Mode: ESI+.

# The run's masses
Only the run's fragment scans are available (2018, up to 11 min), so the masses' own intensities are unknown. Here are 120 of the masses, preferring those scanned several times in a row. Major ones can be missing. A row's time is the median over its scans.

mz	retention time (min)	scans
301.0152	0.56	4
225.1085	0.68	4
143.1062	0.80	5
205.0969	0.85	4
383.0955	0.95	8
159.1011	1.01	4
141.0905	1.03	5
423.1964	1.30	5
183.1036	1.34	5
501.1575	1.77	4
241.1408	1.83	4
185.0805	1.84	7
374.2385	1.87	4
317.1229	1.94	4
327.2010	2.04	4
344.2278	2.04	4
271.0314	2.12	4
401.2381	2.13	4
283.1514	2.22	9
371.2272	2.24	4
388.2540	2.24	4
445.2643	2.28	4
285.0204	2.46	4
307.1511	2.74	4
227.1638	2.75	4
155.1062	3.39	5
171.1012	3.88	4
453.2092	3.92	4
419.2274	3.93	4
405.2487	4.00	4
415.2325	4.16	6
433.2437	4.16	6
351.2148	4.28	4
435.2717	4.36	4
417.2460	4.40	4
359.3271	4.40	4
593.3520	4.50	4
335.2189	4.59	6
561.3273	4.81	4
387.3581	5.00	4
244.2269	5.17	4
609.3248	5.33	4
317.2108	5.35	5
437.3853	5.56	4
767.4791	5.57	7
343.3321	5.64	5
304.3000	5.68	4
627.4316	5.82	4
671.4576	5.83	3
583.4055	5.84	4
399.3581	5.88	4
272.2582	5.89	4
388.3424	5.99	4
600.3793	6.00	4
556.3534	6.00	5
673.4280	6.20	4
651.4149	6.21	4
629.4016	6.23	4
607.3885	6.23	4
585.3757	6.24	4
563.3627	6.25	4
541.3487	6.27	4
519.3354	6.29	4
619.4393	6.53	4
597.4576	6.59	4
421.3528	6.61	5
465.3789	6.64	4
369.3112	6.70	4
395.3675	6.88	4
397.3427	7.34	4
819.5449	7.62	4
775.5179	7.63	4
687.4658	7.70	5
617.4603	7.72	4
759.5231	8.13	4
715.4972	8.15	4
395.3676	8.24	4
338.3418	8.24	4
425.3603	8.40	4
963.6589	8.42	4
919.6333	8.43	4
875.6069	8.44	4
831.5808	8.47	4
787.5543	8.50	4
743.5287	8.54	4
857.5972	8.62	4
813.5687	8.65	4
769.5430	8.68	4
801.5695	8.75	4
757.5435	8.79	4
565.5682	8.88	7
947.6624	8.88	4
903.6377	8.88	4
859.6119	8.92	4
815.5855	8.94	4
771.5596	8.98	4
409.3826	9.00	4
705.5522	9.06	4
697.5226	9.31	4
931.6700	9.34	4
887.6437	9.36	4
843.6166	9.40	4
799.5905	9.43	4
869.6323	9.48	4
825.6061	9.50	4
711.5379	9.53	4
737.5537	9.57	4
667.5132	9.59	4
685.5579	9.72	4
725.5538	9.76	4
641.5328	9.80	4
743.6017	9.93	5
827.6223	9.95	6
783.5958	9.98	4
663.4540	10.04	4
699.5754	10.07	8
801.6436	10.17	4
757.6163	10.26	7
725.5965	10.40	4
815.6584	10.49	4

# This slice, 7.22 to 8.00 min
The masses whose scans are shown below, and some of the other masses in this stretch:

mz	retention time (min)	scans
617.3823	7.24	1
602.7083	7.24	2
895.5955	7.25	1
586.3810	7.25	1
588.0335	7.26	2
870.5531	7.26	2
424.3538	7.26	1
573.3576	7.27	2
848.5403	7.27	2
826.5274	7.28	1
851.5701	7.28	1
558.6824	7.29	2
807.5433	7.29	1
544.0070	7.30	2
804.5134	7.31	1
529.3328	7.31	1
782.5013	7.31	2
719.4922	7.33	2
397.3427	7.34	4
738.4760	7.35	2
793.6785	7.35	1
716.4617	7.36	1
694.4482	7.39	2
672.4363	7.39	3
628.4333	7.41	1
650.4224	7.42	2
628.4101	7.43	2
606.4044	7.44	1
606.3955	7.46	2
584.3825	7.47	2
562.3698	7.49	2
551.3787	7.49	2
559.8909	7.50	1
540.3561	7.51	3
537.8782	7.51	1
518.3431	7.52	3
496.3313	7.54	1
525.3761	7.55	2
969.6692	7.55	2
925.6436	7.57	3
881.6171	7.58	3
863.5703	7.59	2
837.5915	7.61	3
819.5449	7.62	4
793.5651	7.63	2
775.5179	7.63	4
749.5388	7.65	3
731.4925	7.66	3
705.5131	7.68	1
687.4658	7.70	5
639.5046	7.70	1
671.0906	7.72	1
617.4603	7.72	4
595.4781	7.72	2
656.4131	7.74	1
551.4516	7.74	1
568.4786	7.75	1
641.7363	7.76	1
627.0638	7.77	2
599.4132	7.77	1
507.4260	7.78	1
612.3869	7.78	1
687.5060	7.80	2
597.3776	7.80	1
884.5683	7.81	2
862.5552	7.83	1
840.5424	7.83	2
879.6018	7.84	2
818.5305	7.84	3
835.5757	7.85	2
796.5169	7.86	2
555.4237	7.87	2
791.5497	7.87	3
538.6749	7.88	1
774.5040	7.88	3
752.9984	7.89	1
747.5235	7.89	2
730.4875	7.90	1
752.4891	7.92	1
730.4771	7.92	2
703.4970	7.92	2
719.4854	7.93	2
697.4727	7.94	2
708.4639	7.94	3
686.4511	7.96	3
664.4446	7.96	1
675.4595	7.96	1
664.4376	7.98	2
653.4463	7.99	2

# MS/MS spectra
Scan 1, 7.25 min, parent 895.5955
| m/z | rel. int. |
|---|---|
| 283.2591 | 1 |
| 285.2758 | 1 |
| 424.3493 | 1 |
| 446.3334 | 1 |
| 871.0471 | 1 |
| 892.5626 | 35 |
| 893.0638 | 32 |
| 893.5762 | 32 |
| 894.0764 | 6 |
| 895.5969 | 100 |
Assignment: Best ion formula, uncertain: C44H88NaO16+. Another ion of the same compound would help confirm this.

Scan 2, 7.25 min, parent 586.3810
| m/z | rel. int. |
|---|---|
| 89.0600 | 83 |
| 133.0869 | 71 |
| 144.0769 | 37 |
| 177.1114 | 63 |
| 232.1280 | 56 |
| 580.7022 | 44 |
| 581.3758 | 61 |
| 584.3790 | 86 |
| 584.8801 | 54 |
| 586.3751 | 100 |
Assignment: Best ion formula, uncertain: C27H56NO12+. The call may need more than this one scan.

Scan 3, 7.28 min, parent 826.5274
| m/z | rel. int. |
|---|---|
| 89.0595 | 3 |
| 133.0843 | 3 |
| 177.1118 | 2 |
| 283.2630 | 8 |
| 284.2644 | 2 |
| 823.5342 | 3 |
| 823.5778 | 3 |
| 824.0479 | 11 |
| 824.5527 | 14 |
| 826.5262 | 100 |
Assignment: Low-mass fragments fit 89.0595 C4H9O2+. Commonly read as 89.0595 (polyethylene glycol unit), though other structures fit. No formula scored well. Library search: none.

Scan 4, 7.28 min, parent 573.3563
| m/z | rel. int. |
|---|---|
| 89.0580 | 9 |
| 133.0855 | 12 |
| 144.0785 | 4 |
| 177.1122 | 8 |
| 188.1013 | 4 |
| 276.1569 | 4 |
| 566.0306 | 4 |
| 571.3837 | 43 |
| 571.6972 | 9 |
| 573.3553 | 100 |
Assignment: Low-mass fragments fit 133.0855 C6H13O3+. Commonly read as 133.0855 (polyethylene glycol unit), though other structures fit. No formula scored well. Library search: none.

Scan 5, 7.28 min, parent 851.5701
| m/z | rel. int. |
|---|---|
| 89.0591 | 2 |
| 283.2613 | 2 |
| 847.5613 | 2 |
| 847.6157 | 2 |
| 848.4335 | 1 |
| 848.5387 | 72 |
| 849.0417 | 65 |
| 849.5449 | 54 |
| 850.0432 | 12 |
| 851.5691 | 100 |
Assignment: Best ion formula, uncertain: C42H84NaO15+. Another ion of the same compound would help confirm this.

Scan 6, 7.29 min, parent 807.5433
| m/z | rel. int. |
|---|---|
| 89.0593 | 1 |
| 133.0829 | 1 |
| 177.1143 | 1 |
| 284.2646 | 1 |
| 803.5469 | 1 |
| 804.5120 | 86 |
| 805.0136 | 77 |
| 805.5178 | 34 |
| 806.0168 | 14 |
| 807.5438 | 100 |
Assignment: Best ion formula, uncertain: C40H80NaO14+. Another ion of the same compound would help confirm this. Some main peaks are unassigned, so the spectrum may be mixed.

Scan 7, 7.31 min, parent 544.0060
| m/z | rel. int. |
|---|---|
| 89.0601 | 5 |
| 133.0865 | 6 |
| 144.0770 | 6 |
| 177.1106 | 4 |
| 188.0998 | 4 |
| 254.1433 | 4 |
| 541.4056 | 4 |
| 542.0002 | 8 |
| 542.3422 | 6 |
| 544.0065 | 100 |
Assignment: Low-mass fragments fit 89.0601 C4H9O2+. Commonly read as 89.0601 (polyethylene glycol unit), though other structures fit. No formula scored well. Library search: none.

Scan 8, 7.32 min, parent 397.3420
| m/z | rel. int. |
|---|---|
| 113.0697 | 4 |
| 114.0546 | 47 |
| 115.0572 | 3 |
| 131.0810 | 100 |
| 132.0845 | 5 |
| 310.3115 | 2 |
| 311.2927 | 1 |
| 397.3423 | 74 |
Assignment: Likely formula C23H44N2O3 ([M+H]+, ion C23H45N2O3+).
Peaks: 397.3423 = C23H45N2O3+ (precursor); 131.0810 = C5H11N2O2+; 114.0546 = C5H8NO2+
Possible structures for C23H44N2O3 [M+H]+ (probability): CCCCCCCCCCCCCCCCCC(=O)NCCN1CCOC1=O (in silico): 0.16; something else: 0.84

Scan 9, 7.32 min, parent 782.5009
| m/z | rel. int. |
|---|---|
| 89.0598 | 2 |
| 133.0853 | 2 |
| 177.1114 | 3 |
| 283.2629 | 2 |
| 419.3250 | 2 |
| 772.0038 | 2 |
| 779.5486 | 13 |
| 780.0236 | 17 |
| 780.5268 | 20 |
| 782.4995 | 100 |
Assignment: Low-mass fragments fit 133.0853 C6H13O3+, 89.0598 C4H9O2+. No formula scored well. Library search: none.

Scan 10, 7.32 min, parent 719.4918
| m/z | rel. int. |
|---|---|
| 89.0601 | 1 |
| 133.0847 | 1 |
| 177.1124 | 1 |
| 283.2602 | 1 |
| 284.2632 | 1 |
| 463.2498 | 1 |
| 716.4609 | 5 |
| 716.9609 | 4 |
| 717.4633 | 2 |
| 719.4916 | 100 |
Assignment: Best ion formula, uncertain: C36H72NaO12+.

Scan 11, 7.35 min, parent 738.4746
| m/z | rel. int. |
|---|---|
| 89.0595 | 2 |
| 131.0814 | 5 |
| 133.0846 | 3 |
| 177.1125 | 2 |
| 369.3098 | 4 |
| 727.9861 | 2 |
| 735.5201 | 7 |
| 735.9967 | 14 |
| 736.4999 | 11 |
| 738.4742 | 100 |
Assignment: Low-mass fragments fit 131.0814 C5H11N2O2+, 89.0595 C4H9O2+. Commonly read as 89.0595 (polyethylene glycol unit), though other structures fit. No formula scored well. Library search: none.

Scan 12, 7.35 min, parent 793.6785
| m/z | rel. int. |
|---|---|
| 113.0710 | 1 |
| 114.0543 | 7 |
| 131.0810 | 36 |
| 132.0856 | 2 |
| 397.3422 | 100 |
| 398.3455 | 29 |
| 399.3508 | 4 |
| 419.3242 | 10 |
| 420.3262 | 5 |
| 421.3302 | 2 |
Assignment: Appears at about the same time as scan 8, and together they fit one molecule, C23H44N2O3, as [M+H]+ there and [2M+H]+ here. So this ion is probably C46H89N4O6+.
Peaks: 419.3242 = C25H43N2O3+; 397.3422 = C23H45N2O3+; 131.0810 = C5H11N2O2+; 114.0543 = C5H8NO2+

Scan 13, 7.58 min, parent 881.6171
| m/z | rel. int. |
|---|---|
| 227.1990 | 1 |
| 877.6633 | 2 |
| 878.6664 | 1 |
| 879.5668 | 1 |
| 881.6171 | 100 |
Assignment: Best ion formula, uncertain: C44H90NaO15+. Another ion of the same compound would help confirm this.

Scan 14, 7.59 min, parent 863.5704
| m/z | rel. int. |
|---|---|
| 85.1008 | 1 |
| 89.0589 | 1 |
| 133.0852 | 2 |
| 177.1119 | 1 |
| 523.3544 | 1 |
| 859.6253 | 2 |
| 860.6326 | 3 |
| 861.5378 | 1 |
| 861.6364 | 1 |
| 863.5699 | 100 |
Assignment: Low-mass fragments fit 89.0589 C4H9O2+, 85.1008 C6H13+. Commonly read as 89.0589 (polyethylene glycol unit), though other structures fit. No formula scored well. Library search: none.

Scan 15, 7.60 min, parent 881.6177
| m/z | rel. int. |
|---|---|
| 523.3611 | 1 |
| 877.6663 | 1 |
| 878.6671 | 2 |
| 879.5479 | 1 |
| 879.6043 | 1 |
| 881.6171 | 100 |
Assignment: Best ion formula, uncertain: C44H90NaO15+. Another ion of the same compound would help confirm this.

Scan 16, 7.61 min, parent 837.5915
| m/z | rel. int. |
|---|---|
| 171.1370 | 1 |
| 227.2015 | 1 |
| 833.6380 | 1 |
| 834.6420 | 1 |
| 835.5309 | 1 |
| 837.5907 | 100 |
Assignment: Best ion formula, uncertain: C42H86NaO14+. Another ion of the same compound would help confirm this.

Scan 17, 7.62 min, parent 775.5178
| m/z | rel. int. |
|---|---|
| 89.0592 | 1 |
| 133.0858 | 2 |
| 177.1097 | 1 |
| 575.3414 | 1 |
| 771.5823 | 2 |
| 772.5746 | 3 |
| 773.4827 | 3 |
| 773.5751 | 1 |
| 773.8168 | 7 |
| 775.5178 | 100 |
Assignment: Low-mass fragments fit 133.0858 C6H13O3+, 89.0592 C4H9O2+. Commonly read as 133.0858 (polyethylene glycol unit), 89.0592 (polyethylene glycol unit), though other structures fit. No formula scored well. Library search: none.

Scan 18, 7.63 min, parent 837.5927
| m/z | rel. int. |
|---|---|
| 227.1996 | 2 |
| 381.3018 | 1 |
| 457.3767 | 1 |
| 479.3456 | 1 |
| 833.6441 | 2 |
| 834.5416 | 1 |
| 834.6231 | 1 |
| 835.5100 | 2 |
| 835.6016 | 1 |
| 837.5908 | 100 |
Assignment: Best ion formula, uncertain: C42H86NaO14+. Another ion of the same compound would help confirm this.

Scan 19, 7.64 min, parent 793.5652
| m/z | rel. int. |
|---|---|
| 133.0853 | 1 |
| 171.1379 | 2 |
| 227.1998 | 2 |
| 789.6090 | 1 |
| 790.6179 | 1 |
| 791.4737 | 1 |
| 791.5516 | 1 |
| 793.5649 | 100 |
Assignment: Best ion formula, uncertain: C40H82NaO13+. Another ion of the same compound would help confirm this.

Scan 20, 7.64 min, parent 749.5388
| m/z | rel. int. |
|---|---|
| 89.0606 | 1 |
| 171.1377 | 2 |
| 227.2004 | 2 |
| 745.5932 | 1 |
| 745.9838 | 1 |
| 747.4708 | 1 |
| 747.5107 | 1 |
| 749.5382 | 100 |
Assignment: Best ion formula, uncertain: C38H78NaO12+. Another ion of the same compound would help confirm this.
Peaks: 749.5382 = C38H78NaO12+ (precursor); 227.2004 = C14H27O2+; 171.1377 = C10H19O2+

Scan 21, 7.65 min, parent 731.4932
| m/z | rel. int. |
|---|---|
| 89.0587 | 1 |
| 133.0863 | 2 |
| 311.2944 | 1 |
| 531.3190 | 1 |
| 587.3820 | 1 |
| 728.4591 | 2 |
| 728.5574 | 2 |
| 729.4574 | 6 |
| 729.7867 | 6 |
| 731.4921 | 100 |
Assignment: Low-mass fragments fit 89.0587 C4H9O2+. Commonly read as 89.0587 (polyethylene glycol unit), though other structures fit. No formula scored well. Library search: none.

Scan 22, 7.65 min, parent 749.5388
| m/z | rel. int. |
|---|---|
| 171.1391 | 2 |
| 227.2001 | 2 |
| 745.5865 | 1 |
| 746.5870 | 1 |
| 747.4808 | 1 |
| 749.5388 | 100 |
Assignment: Best ion formula, uncertain: C38H78NaO12+. Another ion of the same compound would help confirm this.

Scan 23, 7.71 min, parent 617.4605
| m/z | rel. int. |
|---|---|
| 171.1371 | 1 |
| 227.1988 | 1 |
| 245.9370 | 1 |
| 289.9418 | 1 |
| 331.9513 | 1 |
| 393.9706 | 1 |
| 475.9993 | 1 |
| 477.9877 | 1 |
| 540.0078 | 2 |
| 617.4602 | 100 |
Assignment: Ion formula C32H66NaO9+; adduct and structure open. Another ion of the same compound would help confirm this.

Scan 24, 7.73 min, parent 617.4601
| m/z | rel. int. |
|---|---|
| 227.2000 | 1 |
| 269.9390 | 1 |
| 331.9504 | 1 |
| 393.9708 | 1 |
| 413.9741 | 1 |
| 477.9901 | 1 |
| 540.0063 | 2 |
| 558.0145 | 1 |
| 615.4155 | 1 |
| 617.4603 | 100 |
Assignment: Ion formula C32H66NaO9+; adduct and structure open. Another ion of the same compound would help confirm this.

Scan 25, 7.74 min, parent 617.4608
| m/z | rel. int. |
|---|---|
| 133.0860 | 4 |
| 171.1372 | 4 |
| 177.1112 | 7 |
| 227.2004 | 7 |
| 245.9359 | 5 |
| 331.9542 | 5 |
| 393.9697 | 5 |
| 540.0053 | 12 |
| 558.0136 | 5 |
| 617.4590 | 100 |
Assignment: Ion formula C32H66NaO9+; adduct and structure open. Another ion of the same compound would help confirm this.

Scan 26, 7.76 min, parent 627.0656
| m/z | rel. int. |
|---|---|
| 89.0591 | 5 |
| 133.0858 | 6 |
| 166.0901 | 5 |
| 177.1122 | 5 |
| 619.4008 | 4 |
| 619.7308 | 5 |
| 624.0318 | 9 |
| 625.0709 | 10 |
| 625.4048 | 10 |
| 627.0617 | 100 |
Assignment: Low-mass fragments fit 133.0858 C6H13O3+, 89.0591 C4H9O2+. Commonly read as 133.0858 (polyethylene glycol unit), 89.0591 (polyethylene glycol unit), though other structures fit. No formula scored well. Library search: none.

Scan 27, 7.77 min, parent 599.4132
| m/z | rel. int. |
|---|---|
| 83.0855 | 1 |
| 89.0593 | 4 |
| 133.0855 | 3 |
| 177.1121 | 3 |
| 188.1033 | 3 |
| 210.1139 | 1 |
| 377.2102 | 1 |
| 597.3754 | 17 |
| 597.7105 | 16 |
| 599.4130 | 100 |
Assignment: Low-mass fragments fit 133.0855 C6H13O3+, 89.0593 C4H9O2+, 83.0855 C6H11+. Commonly read as 133.0855 (polyethylene glycol unit), 89.0593 (polyethylene glycol unit), though other structures fit. No formula scored well. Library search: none.

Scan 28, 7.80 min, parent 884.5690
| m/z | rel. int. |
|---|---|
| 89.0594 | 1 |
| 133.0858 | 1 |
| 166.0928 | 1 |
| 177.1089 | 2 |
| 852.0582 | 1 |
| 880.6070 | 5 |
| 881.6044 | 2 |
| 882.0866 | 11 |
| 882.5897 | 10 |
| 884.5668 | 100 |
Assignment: Low-mass fragments fit 133.0858 C6H13O3+, 89.0594 C4H9O2+. No formula scored well. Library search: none.

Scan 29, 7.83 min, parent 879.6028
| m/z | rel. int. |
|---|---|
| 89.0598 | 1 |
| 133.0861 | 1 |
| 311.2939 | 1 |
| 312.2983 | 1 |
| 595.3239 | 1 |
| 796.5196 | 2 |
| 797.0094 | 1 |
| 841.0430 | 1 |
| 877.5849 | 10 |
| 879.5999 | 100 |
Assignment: Best ion formula, uncertain: C44H88NaO15+. Another ion of the same compound would help confirm this.

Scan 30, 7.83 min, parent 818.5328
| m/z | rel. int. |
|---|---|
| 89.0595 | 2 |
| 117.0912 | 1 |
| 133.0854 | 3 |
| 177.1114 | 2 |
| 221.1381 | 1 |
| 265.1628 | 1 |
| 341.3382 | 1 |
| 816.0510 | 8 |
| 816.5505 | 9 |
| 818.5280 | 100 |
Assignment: Best ion formula, uncertain: C46H77NO9P+. A better scan would help confirm this.

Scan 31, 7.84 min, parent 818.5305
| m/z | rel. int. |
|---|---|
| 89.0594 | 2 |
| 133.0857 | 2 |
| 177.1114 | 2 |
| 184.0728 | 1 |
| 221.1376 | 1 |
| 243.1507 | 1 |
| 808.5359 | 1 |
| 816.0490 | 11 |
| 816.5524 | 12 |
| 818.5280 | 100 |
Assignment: Best ion formula, uncertain: C46H77NO9P+. A better scan would help confirm this.

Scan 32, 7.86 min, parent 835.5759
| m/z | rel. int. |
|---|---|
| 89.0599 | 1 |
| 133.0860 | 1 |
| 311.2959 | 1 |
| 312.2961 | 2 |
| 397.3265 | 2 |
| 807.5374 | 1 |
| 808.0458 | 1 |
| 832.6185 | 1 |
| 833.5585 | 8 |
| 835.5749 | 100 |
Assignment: Best ion formula, uncertain: C42H84NaO14+.

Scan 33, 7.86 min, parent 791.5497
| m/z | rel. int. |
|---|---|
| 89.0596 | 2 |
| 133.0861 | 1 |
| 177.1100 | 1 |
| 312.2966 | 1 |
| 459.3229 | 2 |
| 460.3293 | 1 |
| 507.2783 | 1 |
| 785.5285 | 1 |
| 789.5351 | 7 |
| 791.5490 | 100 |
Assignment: Ion formula C40H80NaO13+; adduct and structure open. Another ion of the same compound would help confirm this.

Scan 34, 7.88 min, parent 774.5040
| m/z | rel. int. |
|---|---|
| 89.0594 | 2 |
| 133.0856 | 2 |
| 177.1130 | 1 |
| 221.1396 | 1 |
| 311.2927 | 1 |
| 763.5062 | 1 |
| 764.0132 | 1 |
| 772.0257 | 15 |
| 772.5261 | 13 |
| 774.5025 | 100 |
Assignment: Low-mass fragments fit 133.0856 C6H13O3+, 89.0594 C4H9O2+. No formula scored well. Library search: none.

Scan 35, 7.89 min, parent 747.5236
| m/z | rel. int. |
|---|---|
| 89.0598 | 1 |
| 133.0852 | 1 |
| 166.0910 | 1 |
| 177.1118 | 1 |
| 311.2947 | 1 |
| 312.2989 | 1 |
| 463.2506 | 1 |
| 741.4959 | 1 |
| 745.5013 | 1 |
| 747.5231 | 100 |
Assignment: Best ion formula, uncertain: C38H76NaO12+.
Peaks: 747.5231 = C38H76NaO12+ (precursor); 463.2506 = C20H40NaO10+; 311.2947 = C20H39O2+; 177.1118 = C8H17O4+; 133.0852 = C6H13O3+; 89.0598 = C4H9O2+
Possible structures for C38H76O12 [M+Na]+ (probability): CCCCCCCCCCCCCCCCCC(=O)OCCOCCOCCOCCOCCOCCOCCOCCOCCOCCO: 0.51; something else: 0.49

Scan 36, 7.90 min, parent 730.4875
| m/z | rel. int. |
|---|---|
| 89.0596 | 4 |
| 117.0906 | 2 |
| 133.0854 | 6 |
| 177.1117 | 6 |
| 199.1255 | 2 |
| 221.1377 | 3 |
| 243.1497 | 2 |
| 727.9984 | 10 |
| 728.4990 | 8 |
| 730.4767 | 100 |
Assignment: Low-mass fragments fit 133.0854 C6H13O3+, 117.0906 C6H13O2+, 89.0596 C4H9O2+. Commonly read as 133.0854 (polyethylene glycol unit), 89.0596 (polyethylene glycol unit), though other structures fit. No formula scored well. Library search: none.

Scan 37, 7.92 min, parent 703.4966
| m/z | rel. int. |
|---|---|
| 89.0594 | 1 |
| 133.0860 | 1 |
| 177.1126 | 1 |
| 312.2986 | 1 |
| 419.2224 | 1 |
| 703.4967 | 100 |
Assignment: Likely formula C36H72O11 ([M+Na]+, ion C36H72NaO11+). Class: Fatty Acyls. A better scan would help confirm this.
Peaks: 703.4967 = C36H72NaO11+ (precursor); 419.2224 = C18H36NaO9+; 133.0860 = C6H13O3+; 89.0594 = C4H9O2+
Possible structures for C36H72O11 [M+Na]+ (probability): CCCCCCCCCCCCCCCCCC(=O)OCCOCCOCCOCCOCCOCCOCCOCCOCCO: 0.35; something else: 0.65

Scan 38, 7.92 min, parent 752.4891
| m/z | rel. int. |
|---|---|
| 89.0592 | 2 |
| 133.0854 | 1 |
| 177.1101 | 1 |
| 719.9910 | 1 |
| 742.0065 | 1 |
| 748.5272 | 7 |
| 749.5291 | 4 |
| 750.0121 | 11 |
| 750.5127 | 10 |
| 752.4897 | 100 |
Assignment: Low-mass fragments fit 133.0854 C6H13O3+, 89.0592 C4H9O2+. Commonly read as 89.0592 (polyethylene glycol unit), though other structures fit. No formula scored well. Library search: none.

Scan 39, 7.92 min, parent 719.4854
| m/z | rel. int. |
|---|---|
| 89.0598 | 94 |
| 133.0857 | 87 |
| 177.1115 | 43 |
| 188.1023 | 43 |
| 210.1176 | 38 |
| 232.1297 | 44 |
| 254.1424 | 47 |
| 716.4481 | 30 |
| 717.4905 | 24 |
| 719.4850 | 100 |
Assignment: Low-mass fragments fit 133.0857 C6H13O3+, 89.0598 C4H9O2+. Commonly read as 133.0857 (polyethylene glycol unit), 89.0598 (polyethylene glycol unit), though other structures fit. No formula scored well. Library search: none.

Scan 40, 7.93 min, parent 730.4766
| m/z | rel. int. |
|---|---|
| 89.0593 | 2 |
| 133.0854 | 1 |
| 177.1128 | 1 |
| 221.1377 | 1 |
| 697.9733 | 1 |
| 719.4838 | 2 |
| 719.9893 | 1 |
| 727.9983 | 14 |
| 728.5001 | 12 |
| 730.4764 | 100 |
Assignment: Low-mass fragments fit 133.0854 C6H13O3+, 89.0593 C4H9O2+. No formula scored well. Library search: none.

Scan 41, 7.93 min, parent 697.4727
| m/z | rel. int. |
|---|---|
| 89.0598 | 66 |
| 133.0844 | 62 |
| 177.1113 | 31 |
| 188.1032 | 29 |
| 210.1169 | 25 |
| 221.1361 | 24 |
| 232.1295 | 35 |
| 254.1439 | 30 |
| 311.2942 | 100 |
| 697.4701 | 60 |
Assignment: Low-mass fragments fit 89.0598 C4H9O2+. Commonly read as 89.0598 (polyethylene glycol unit), though other structures fit. No formula scored well. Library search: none.

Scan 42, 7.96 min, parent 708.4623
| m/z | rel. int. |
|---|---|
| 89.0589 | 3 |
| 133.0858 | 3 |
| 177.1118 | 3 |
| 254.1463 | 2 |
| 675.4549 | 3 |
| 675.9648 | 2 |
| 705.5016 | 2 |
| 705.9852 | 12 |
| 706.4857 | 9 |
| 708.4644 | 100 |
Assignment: Low-mass fragments fit 133.0858 C6H13O3+, 89.0589 C4H9O2+. Commonly read as 133.0858 (polyethylene glycol unit), 89.0589 (polyethylene glycol unit), though other structures fit. No formula scored well. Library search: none.

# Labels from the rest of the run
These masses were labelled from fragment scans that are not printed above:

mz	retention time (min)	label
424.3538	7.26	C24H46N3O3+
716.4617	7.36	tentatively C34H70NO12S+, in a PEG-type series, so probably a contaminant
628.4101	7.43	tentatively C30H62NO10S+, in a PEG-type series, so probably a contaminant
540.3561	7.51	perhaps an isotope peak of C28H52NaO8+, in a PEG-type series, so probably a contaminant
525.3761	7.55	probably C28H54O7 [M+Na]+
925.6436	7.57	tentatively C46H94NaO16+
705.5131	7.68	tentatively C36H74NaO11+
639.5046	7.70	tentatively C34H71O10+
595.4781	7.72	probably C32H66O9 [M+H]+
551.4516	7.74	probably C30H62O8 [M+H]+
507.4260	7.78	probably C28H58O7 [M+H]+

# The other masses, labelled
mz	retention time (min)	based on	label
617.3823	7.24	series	probably an ethoxylated polymer, one of a series with steps of C2H4O
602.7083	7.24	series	probably an ethoxylated polymer, one of a series with steps of C2H4O
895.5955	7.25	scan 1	tentatively C44H88NaO16+
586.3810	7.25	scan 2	tentatively C27H56NO12+
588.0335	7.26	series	probably an ethoxylated polymer, one of a series with steps of C2H4O
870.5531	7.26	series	probably an ethoxylated polymer, one of a series with steps of C2H4O
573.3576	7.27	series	probably an ethoxylated polymer, one of a series with steps of C2H4O
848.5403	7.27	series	probably an ethoxylated polymer, one of a series with steps of C2H4O
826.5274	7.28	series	probably an ethoxylated polymer, one of a series with steps of C2H4O
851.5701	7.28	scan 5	tentatively C42H84NaO15+
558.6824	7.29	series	probably an ethoxylated polymer, one of a series with steps of C2H4O
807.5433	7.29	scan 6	tentatively C40H80NaO14+ (the spectrum may be mixed)
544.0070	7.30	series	probably an ethoxylated polymer, one of a series with steps of C2H4O
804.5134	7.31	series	probably an ethoxylated polymer, one of a series with steps of C2H4O
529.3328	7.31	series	probably an ethoxylated polymer, one of a series with steps of C2H4O
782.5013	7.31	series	probably an ethoxylated polymer, one of a series with steps of C2H4O
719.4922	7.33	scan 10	tentatively C36H72NaO12+
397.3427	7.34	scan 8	probably C23H44N2O3 [M+H]+
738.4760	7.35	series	probably an ethoxylated polymer, one of a series with steps of C2H4O
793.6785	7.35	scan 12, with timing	probably [2M+H]+ of the molecule that gives 397.3427 (C23H44N2O3)
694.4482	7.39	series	probably an ethoxylated polymer, one of a series with steps of C2H4O
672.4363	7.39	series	probably an ethoxylated polymer, one of a series with steps of C2H4O
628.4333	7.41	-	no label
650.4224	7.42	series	probably an ethoxylated polymer, one of a series with steps of C2H4O
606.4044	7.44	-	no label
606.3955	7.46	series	probably an ethoxylated polymer, one of a series with steps of C2H4O
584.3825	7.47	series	probably an ethoxylated polymer, one of a series with steps of C2H4O
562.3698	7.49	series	probably an ethoxylated polymer, one of a series with steps of C2H4O
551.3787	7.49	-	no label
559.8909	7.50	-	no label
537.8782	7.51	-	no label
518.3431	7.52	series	probably an ethoxylated polymer, one of a series with steps of C2H4O
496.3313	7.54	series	probably an ethoxylated polymer, one of a series with steps of C2H4O
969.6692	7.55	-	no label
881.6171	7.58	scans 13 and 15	tentatively C44H90NaO15+
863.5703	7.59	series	probably an ethoxylated polymer, one of a series with steps of C2H4O
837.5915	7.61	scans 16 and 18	tentatively C42H86NaO14+
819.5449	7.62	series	probably an ethoxylated polymer, one of a series with steps of C2H4O
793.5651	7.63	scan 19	tentatively C40H82NaO13+
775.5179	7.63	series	probably an ethoxylated polymer, one of a series with steps of C2H4O
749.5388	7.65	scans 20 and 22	tentatively C38H78NaO12+
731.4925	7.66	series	probably an ethoxylated polymer, one of a series with steps of C2H4O
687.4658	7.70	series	probably an ethoxylated polymer, one of a series with steps of C2H4O
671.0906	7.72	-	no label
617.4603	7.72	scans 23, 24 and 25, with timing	probably [M+Na]+ of the molecule that gives 595.4781 (C32H66O9)
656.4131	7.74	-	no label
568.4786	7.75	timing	probably [M+NH4]+ of the molecule that gives 551.4516 (C30H62O8)
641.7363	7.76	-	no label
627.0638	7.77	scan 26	no label
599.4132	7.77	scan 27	no label
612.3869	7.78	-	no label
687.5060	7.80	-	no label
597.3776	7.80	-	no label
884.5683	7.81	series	probably an ethoxylated polymer, one of a series with steps of C2H4O
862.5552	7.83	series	probably an ethoxylated polymer, one of a series with steps of C2H4O
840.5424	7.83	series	probably an ethoxylated polymer, one of a series with steps of C2H4O
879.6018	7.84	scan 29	tentatively C44H88NaO15+
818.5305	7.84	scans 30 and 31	tentatively C46H77NO9P+, in a PEG-type series, so probably a contaminant
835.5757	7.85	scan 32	tentatively C42H84NaO14+
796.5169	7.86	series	probably an ethoxylated polymer, one of a series with steps of C2H4O
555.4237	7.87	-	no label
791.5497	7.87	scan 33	probably C40H80NaO13+
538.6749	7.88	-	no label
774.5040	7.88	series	probably an ethoxylated polymer, one of a series with steps of C2H4O
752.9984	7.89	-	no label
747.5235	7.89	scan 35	tentatively C38H76NaO12+
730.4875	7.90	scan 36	no label
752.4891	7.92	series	probably an ethoxylated polymer, one of a series with steps of C2H4O
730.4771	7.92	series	probably an ethoxylated polymer, one of a series with steps of C2H4O
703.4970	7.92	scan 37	probably C36H72O11 [M+Na]+
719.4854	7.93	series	probably an ethoxylated polymer, one of a series with steps of C2H4O
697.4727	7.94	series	probably an ethoxylated polymer, one of a series with steps of C2H4O
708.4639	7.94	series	probably an ethoxylated polymer, one of a series with steps of C2H4O
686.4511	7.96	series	probably an ethoxylated polymer, one of a series with steps of C2H4O
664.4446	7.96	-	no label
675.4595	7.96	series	probably an ethoxylated polymer, one of a series with steps of C2H4O
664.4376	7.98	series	probably an ethoxylated polymer, one of a series with steps of C2H4O
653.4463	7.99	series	probably an ethoxylated polymer, one of a series with steps of C2H4O

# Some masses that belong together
- At 7.34 min, 2 masses probably come from one molecule, C23H44N2O3: 397.3427 [M+H]+ and 793.6785 [2M+H]+.
- At 7.72 min, 2 masses probably come from one molecule, C32H66O9: 595.4781 [M+H]+ and 617.4603 [M+Na]+.
- At 7.74 min, 2 masses probably come from one molecule, C30H62O8: 551.4516 [M+H]+ and 568.4786 [M+NH4]+.